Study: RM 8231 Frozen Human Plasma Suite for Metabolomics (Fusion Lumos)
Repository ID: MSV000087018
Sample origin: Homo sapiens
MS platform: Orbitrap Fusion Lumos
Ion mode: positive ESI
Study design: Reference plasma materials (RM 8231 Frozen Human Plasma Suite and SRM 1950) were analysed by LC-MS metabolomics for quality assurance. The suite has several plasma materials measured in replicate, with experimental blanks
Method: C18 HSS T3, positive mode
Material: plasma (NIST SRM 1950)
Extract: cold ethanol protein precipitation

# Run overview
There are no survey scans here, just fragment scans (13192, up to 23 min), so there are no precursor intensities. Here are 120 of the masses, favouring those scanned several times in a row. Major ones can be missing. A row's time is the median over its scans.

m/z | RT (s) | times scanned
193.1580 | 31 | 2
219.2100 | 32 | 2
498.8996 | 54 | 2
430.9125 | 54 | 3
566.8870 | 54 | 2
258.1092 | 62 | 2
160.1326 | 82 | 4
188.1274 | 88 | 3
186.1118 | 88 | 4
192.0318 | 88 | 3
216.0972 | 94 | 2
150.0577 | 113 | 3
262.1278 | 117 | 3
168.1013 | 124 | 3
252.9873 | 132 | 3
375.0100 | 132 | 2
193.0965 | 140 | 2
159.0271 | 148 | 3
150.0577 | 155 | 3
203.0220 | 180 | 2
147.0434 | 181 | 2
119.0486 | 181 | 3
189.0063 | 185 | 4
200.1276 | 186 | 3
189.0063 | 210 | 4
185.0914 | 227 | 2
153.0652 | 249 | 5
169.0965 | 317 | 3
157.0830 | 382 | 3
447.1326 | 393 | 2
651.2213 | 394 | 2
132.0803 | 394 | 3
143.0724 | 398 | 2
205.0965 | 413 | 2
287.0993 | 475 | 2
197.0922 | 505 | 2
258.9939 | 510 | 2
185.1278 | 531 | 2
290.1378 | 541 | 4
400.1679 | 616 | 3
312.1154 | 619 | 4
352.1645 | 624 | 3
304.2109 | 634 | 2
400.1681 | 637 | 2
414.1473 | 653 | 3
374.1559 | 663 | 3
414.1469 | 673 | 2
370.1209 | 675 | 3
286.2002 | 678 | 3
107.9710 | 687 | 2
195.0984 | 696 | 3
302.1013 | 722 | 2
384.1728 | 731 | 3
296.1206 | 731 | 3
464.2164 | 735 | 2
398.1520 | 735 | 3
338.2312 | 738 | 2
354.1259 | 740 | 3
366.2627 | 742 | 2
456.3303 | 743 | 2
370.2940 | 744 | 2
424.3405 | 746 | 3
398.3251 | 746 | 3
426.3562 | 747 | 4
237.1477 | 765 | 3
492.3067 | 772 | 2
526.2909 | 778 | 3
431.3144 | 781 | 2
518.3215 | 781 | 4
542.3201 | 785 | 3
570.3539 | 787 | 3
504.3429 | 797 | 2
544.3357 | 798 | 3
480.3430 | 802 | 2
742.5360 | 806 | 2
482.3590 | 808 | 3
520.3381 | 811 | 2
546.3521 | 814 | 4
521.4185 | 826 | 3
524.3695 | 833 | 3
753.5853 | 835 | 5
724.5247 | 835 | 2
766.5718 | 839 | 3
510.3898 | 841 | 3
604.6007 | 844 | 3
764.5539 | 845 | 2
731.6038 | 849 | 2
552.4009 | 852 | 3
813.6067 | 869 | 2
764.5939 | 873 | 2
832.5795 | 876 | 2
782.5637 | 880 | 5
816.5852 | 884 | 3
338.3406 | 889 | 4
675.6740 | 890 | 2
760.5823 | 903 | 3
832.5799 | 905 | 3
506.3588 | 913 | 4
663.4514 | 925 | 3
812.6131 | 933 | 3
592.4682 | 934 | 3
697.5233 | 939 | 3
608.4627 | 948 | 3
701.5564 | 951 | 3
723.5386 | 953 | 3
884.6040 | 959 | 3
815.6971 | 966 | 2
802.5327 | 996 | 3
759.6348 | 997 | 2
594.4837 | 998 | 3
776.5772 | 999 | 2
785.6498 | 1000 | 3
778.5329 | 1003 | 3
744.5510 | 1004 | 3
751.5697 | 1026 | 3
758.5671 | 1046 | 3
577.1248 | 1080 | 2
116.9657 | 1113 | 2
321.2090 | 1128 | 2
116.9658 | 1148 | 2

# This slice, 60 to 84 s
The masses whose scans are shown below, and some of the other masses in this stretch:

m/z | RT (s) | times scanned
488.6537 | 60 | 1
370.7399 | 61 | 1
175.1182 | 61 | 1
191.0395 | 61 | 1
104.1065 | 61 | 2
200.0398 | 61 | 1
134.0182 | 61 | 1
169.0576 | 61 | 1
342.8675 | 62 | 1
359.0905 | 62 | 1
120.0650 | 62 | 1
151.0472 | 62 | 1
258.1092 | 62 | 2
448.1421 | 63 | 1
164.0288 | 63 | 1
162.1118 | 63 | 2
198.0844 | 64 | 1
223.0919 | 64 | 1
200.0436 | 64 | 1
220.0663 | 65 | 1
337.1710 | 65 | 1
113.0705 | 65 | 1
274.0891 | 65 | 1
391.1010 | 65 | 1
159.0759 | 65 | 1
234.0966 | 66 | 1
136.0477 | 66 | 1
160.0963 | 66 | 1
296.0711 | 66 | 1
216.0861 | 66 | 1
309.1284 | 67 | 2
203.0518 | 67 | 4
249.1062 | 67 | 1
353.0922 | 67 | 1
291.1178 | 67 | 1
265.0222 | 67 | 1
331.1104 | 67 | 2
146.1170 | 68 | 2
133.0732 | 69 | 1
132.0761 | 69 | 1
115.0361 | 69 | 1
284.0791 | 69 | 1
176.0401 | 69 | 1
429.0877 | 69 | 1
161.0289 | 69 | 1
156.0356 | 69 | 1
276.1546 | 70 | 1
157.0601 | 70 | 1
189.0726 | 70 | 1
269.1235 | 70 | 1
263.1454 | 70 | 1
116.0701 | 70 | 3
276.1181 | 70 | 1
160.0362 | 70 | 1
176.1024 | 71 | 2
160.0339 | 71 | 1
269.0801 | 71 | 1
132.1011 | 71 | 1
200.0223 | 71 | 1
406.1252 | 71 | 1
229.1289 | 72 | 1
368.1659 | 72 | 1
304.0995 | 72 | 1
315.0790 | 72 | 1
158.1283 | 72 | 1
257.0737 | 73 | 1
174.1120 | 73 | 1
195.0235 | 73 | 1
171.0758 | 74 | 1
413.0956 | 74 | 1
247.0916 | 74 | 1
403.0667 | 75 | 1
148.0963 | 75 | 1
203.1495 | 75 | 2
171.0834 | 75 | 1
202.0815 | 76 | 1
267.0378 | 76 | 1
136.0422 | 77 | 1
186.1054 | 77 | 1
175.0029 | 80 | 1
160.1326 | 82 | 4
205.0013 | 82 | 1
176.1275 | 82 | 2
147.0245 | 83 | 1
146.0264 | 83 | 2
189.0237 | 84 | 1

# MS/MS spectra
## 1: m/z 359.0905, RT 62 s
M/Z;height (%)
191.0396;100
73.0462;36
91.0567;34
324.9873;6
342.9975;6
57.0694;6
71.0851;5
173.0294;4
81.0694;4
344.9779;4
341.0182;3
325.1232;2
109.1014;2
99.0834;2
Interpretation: By mass alone: 71.0851 C5H11+, 57.0694 C4H9+.

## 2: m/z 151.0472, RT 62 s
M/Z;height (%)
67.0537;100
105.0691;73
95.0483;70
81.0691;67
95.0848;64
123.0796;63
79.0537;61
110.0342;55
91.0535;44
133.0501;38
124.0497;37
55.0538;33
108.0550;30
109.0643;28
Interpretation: Composition C5H8N2NaO2+; not identified further. This ion alone may not settle the call.

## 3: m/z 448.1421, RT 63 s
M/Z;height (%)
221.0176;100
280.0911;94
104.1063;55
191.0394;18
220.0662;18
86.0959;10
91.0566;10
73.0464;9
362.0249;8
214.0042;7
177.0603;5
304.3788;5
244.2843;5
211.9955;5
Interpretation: By mass alone: 104.1063 C5H14NO+, 86.0959 C5H12N+.

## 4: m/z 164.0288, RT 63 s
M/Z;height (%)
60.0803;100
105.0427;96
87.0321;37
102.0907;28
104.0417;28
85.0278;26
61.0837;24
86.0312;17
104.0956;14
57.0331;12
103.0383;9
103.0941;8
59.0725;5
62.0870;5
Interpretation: Unassigned.

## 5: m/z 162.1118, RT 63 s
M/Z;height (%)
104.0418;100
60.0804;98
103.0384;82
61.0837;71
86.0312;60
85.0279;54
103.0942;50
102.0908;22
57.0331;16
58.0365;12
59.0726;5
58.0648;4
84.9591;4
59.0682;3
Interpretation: Composition C7H16NO3+; not identified further. Much of the strong signal is not assigned to this ion.

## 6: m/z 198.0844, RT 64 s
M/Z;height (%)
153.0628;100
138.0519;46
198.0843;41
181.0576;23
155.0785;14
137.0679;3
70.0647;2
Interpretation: [M+Na]+, C6H13N3O3, NC(=O)NCCCC(N)C(=O)O, Citrulline [level 2].
Annotated peaks:
  198.0843 C6H13N3NaO3+ (precursor)
  181.0576 C6H10N2NaO3+ (NH3 lost)
  155.0785 C5H12N2NaO2+ (HNCO lost)
  153.0628 C5H10N2NaO2+ (CH3NO lost)
  138.0519 C5H9NNaO2+ (CH4N2O lost)
  137.0679 C5H10N2NaO+ (CH3NO2 lost)

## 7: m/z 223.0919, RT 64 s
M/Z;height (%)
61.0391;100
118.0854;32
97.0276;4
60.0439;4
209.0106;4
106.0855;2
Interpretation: Tentatively NC(=O)NC1OC(CO)C(O)C(O)C1O (C7H14N2O6, [M+H]+). (p = 0.54).
Annotated peaks:
  118.0854 C5H12NO2+
  97.0276 C5H5O2+
  60.0439 C2H6NO+
Structure candidates for C7H14N2O6 [M+H]+, most likely first:
  54% NC(=O)NC1OC(CO)C(O)C(O)C1O
  46% something else

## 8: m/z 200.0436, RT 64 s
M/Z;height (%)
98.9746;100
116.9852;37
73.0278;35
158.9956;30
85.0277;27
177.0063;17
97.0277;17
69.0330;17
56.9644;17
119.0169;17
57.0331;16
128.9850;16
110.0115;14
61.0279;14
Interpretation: Probably not a sample metabolite as such: calcium adduct ion, CaC4H13N2O3Na+. (p = 0.63)

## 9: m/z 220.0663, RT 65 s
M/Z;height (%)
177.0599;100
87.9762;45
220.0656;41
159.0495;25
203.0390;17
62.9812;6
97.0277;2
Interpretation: Elutes with scan 6, and together they fit one molecule, C6H13N3O3, as [M+Na]+ there and [M+2Na-H]+ here. From this scan alone: Neutral losses: NH3 to 203.0390, HNCO to 177.0599.

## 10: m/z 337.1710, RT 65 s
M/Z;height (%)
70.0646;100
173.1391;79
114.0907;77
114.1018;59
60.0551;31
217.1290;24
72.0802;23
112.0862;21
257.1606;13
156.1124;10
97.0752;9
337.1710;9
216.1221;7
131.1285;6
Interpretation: Ion formula probably C12H25N4O7+. (p = 0.64).
Annotated peaks:
  337.1710 C12H25N4O7+ (precursor)
  216.1221 C10H18NO4+
  173.1391 C7H17N4O+
  156.1124 C7H14N3O+
  131.1285 C5H15N4+
  114.1018 C5H12N3+
  114.0907 C6H12NO+
  112.0862 C5H10N3+
  97.0752 C5H9N2+
  72.0802 C4H10N+
  70.0646 C4H8N+

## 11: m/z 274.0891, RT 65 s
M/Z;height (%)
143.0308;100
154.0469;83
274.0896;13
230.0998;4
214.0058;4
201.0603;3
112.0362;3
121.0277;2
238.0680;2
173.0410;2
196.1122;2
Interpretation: [M+Na]+ of C9H17NO7, probably CC(NC(C=O)C(O)C(O)C(O)CO)C(=O)O. (p = 0.81).
Annotated peaks:
  274.0896 C9H17NNaO7+ (precursor)
  154.0469 C5H9NNaO3+
  143.0308 C4H8NaO4+
Structure candidates for C9H17NO7 [M+Na]+, most likely first:
  81% CC(NC(C=O)C(O)C(O)C(O)CO)C(=O)O
  3% CC(NC1C(O)OC(CO)C(O)C1O)C(=O)O (in silico)
  16% something else

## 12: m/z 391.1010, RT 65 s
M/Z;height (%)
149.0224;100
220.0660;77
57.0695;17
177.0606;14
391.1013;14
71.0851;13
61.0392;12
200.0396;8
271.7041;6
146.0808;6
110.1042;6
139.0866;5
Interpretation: By mass alone: 71.0851 C5H11+, 57.0695 C4H9+.

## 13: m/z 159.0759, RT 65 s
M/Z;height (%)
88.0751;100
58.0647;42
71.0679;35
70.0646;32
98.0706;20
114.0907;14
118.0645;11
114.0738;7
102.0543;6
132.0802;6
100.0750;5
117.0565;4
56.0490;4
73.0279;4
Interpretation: Ion C6H11N2O3+, likely [M+H]+ of C6H10N2O3; structure open. (p = 0.75).
Annotated peaks:
  102.0543 C4H8NO2+ (C2H3NO lost)
  88.0751 C4H10NO+ (C2HNO2 lost)
  73.0279 C3H5O2+ (C3H6N2O lost)
  70.0646 C4H8N+ (C2H3NO3 lost)
  58.0647 C3H8N+
  56.0490 C3H6N+
Structure candidates for C6H10N2O3 [M+H]+, most likely first:
  24% 1-(Hydroxymethyl)-5,5-dimethylhydantoin, CC1(C)C(=O)NC(=O)N1CO
  76% something else

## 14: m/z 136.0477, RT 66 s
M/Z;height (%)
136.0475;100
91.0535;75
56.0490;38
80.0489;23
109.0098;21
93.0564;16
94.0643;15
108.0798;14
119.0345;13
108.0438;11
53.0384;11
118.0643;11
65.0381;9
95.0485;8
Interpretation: Composition C4H7N3NaO+; not identified further. This ion alone may not settle the call.

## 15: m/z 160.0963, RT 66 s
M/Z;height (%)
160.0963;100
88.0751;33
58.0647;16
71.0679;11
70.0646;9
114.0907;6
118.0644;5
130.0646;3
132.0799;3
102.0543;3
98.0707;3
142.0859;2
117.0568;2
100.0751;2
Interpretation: Tentatively Betonicine, C[N+]1(C)CC(O)CC1C(=O)[O-] (C7H13NO3, [M+H]+). (p = 0.65).
Annotated peaks:
  160.0963 C7H14NO3+ (precursor)
  142.0859 C7H12NO2+ (H2O lost)
  114.0907 C6H12NO+ (CH2O2 lost)
  102.0543 C4H8NO2+ (C3H6O lost)
  100.0751 C5H10NO+ (C2H4O2 lost)
  88.0751 C4H10NO+ (C3H4O2 lost)
  70.0646 C4H8N+ (C3H6O3 lost)
  58.0647 C3H8N+
Structure candidates for C7H13NO3 [M+H]+, most likely first:
  65% Betonicine, C[N+]1(C)CC(O)CC1C(=O)[O-]
  35% something else

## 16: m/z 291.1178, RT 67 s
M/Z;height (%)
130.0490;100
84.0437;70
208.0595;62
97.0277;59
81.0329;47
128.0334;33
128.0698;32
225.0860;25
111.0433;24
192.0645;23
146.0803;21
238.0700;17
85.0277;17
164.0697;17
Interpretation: Ion C11H19N2O7+, likely [M+H]+ of C11H18N2O7; structure open. (p = 0.71).
Annotated peaks:
  238.0700 C11H12NO5+ (2 H2O + NH3 lost)
  225.0860 C10H13N2O4+
  208.0595 C10H10NO4+
  192.0645 C10H10NO3+
  164.0697 C9H10NO2+
  146.0803 C6H12NO3+
  130.0490 C5H8NO3+
  128.0698 C6H10NO2+
  128.0334 C5H6NO3+
  111.0433 C6H7O2+
  97.0277 C5H5O2+
  85.0277 C4H5O2+
  84.0437 C4H6NO+
  81.0329 C5H5O+
Structure candidates, most likely first:
  23% Chrysopine, NC(=O)CCC1NCC2(OCC(O)C(O)C2O)OC1=O as [M+H]+
  22% NC(=O)CCC(NCC(=O)C(O)C(O)C(O)CO)C(=O)O as [M+H-H2O]+
  55% something else

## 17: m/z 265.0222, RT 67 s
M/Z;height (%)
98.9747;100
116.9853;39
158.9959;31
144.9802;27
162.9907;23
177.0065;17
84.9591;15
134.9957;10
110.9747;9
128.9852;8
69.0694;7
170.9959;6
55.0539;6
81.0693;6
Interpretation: Probably not a sample metabolite as such: calcium adduct ion, CaC7H13O8+. This scan alone may not settle the call. (p = 0.90)

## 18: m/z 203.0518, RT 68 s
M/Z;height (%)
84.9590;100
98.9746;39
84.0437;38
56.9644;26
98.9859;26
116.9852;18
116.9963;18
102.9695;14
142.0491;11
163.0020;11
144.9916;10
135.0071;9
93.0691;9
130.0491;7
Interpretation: Probably not a sample metabolite as such: calcium adduct ion, CaC6H15N2OS+. (p = 0.66)

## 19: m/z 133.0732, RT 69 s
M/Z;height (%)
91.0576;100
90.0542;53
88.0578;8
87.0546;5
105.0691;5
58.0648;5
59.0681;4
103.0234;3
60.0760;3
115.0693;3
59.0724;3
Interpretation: By mass alone: 90.0542 C3H8NO2+, 87.0546 C3H7N2O+.

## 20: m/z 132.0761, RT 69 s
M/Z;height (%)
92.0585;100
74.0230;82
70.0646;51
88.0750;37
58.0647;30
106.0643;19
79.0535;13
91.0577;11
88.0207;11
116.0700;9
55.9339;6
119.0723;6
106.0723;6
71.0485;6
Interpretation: Composition C4H10N3O2+; not identified further. This scan alone may not settle the call.

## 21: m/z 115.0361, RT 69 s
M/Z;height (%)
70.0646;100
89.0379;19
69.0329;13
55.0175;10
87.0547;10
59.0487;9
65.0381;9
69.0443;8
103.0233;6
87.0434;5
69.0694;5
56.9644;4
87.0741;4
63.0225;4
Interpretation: By mass alone: 69.0443 C3H5N2+, 59.0487 C3H7O+.

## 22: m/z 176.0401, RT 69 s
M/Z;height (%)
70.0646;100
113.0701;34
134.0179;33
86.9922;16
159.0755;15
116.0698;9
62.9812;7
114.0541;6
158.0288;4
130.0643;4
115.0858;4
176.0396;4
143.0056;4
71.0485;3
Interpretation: Not annotated.

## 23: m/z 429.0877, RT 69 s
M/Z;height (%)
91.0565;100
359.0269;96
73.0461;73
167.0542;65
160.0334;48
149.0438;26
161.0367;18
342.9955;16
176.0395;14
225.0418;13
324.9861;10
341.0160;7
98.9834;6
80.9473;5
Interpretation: Reads as siloxane background ion. (p = 0.95)

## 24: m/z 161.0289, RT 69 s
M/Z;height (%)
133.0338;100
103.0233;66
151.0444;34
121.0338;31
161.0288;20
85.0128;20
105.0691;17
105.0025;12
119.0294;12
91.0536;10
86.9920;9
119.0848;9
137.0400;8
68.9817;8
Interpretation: Neutral losses: CO to 133.0338.

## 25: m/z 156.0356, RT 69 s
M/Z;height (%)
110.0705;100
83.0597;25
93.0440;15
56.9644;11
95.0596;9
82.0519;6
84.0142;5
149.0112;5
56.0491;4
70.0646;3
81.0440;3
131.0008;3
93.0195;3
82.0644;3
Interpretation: By mass alone: 95.0596 C5H7N2+, 93.0440 C5H5N2+, 83.0597 C4H7N2+.

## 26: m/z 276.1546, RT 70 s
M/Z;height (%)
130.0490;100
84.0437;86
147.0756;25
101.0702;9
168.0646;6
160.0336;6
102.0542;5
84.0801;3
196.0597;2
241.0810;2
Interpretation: Ion formula probably C11H22N3O5+. (p = 0.86).
Annotated peaks:
  168.0646 C8H10NO3+
  160.0336 C4H6N3O4+
  147.0756 C5H11N2O3+
  130.0490 C5H8NO3+
  102.0542 C4H8NO2+
  101.0702 C4H9N2O+
  84.0437 C4H6NO+

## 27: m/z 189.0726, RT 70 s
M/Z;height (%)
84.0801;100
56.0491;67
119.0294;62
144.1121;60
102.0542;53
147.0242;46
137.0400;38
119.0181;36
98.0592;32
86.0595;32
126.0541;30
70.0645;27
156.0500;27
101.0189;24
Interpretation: Neutral losses: C3H6 to 147.0242. By mass alone: 98.0592 C5H8NO+, 86.0595 C4H8NO+, 84.0801 C5H10N+, 70.0645 C4H8N+, 56.0491 C3H6N+.

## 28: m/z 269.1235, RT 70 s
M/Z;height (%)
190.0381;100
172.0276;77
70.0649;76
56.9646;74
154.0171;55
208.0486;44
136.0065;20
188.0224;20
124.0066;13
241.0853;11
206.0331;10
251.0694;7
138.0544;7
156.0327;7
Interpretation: By mass alone: 138.0544 C7H8NO2+, 70.0649 C4H8N+.

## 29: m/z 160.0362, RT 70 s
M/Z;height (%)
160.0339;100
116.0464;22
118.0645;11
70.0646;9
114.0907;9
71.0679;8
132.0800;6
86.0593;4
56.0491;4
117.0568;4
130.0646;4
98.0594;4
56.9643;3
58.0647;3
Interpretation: Neutral losses: CO2 to 116.0464. By mass alone: 56.0491 C3H6N+.

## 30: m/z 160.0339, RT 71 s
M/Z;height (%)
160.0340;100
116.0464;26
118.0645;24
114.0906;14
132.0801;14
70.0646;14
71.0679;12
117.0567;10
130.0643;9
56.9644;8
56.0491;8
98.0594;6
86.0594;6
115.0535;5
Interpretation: By mass alone: 115.0535 C9H7+.

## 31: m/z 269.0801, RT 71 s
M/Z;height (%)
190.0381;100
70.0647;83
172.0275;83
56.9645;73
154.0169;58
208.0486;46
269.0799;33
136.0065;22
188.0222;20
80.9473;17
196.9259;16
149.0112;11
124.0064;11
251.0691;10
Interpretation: Probably not a sample metabolite as such: calcium adduct ion, CaC10H17N2O4+. (p = 0.62)

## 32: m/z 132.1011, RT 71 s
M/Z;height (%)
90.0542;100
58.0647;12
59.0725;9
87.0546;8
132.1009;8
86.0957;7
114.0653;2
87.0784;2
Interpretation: Ion C6H14NO2+, likely [M+H]+ of C6H13NO2; structure open. (p = 0.72).
Annotated peaks:
  132.1009 C6H14NO2+ (precursor)
  90.0542 C3H8NO2+ (C3H6 lost)
  86.0957 C5H12N+ (CH2O2 lost)
  58.0647 C3H8N+ (C3H6O2 lost)

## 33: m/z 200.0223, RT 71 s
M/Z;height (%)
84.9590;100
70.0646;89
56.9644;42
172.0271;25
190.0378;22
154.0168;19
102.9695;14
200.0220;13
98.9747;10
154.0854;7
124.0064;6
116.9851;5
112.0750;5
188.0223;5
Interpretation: Probably not a sample metabolite as such: calcium adduct ion, CaC6H10NO4+. (p = 0.57)

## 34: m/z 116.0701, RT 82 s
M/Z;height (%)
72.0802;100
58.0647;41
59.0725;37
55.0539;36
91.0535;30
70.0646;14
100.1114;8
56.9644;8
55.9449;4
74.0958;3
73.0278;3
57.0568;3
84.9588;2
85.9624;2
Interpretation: Composition C5H10NO2+; not identified further. (p = 0.93).
Annotated peaks:
  72.0802 C4H10N+ (CO2 lost)
  70.0646 C4H8N+ (CH2O2 lost)
  58.0647 C3H8N+ (C2H2O2 lost)
  55.0539 C4H7+ (CH3NO2 lost)
Structure candidates for C5H10NO2 [M]+, most likely first:
  13% C[N+](C)(C)C(=O)C=O (in silico)
  5% C[N+]1(C)CC1C(=O)O (in silico)
  4% C[N+](C)(C)C1OC1=O (in silico)
  4% 3,3-dimethyl-1,3-oxazolidin-3-ium-2-one, C[N+]1(C)CCOC1=O
  74% something else

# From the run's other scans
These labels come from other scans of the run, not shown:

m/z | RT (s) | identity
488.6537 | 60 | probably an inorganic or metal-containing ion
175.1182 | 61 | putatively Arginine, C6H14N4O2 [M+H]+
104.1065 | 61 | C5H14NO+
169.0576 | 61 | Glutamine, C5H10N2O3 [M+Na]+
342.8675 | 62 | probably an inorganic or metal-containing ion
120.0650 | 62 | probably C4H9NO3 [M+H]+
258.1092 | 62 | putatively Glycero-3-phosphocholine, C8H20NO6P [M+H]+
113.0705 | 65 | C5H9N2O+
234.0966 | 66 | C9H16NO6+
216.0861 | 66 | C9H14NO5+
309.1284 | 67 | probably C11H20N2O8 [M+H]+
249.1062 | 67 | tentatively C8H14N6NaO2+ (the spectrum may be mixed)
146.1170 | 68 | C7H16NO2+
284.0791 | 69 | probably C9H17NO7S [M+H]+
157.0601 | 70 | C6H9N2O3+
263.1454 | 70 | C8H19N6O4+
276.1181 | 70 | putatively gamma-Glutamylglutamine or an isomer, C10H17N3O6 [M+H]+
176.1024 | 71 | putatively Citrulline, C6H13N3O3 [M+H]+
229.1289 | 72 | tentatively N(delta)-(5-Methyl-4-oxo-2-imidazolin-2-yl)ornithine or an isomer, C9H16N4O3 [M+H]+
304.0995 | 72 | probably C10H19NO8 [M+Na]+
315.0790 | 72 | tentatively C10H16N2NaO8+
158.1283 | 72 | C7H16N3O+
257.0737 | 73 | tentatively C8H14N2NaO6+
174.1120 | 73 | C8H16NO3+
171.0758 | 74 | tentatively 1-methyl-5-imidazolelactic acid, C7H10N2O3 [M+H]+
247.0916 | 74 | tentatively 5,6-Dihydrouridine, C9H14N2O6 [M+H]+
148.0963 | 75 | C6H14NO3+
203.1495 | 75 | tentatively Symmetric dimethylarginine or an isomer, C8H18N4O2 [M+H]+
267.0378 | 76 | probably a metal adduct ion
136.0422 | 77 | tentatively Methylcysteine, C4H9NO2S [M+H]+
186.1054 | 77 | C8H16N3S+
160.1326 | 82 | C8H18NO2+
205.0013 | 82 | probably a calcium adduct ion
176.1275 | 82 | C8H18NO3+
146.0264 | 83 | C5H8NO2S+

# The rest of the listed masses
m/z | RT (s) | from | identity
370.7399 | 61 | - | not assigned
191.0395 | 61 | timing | probably [M+2Na-H]+ of the molecule that gives 169.0576 (Glutamine)
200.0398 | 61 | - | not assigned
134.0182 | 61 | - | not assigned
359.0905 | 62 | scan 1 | not assigned
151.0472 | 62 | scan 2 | probably C5H8N2NaO2+
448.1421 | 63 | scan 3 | not assigned
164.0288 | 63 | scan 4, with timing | probably [M+2Na-H]+ of the molecule that gives 120.0650 (C4H9NO3)
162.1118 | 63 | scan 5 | probably C7H16NO3+ (the spectrum may be mixed)
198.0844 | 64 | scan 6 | putatively Citrulline, C6H13N3O3 [M+Na]+
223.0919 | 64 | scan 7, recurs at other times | tentatively NC(=O)NC1OC(CO)C(O)C(O)C1O, C7H14N2O6 [M+H]+ (perhaps background, or a peak's tail)
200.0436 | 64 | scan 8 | probably a calcium adduct ion
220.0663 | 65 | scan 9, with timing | probably [M+2Na-H]+ of the molecule that gives 198.0844 (putatively Citrulline)
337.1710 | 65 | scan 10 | tentatively C12H25N4O7+
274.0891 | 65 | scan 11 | likely CC(NC(C=O)C(O)C(O)C(O)CO)C(=O)O, C9H17NO7 [M+Na]+
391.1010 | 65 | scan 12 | not assigned
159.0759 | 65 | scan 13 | probably C6H10N2O3 [M+H]+
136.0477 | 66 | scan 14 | probably C4H7N3NaO+
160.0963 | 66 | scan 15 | tentatively Betonicine, C7H13NO3 [M+H]+
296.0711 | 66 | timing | probably [M+2Na-H]+ of the molecule that gives 274.0891 (likely CC(NC(C=O)C(O)C(O)C(O)CO)C(=O)O)
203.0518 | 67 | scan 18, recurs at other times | probably a calcium adduct ion (perhaps background, or a peak's tail)
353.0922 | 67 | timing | probably [M+2Na-H]+ of the molecule that gives 309.1284 (C11H20N2O8)
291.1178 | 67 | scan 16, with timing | probably [M+H-H2O]+ of the molecule that gives 309.1284 (C11H20N2O8)
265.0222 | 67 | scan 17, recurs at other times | probably a calcium adduct ion (perhaps background, or a peak's tail)
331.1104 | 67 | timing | probably [M+Na]+ of the molecule that gives 309.1284 (C11H20N2O8)
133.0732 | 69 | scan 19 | not assigned
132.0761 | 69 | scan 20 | probably C4H10N3O2+
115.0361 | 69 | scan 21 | not assigned
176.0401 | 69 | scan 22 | not assigned
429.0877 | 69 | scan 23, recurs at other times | probably a siloxane background ion (perhaps background, or a peak's tail)
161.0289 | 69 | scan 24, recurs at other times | not assigned (perhaps background, or a peak's tail)
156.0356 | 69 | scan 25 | not assigned
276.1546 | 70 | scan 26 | tentatively C11H22N3O5+
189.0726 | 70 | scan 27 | not assigned
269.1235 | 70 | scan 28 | not assigned
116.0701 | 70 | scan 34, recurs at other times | C5H10NO2+ (perhaps background, or a peak's tail)
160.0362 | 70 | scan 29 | not assigned
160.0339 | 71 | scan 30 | not assigned
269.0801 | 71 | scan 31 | probably a calcium adduct ion
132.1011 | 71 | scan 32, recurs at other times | probably C6H13NO2 [M+H]+ (perhaps background, or a peak's tail)
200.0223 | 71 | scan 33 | probably a calcium adduct ion
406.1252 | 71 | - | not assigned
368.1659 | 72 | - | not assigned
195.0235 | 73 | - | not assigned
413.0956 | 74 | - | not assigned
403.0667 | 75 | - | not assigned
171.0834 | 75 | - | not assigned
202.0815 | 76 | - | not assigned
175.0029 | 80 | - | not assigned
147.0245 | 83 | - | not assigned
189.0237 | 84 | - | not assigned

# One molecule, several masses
- At 61 s, 2 masses probably come from one molecule, Glutamine (C5H10N2O3): 169.0576 [M+Na]+ and 191.0395 [M+2Na-H]+.
- At 62 s, 2 masses probably come from one molecule, C4H9NO3: 120.0650 [M+H]+ and 164.0288 [M+2Na-H]+.
- At 64 s, 2 masses probably come from one molecule, putatively Citrulline (C6H13N3O3): 198.0844 [M+Na]+ and 220.0663 [M+2Na-H]+.
- At 65 s, 2 masses probably come from one molecule, likely CC(NC(C=O)C(O)C(O)C(O)CO)C(=O)O (C9H17NO7): 274.0891 [M+Na]+ and 296.0711 [M+2Na-H]+.
- At 67 s, 4 masses probably come from one molecule, C11H20N2O8: 309.1284 [M+H]+, 331.1104 [M+Na]+, 291.1178 [M+H-H2O]+ and 353.0922 [M+2Na-H]+.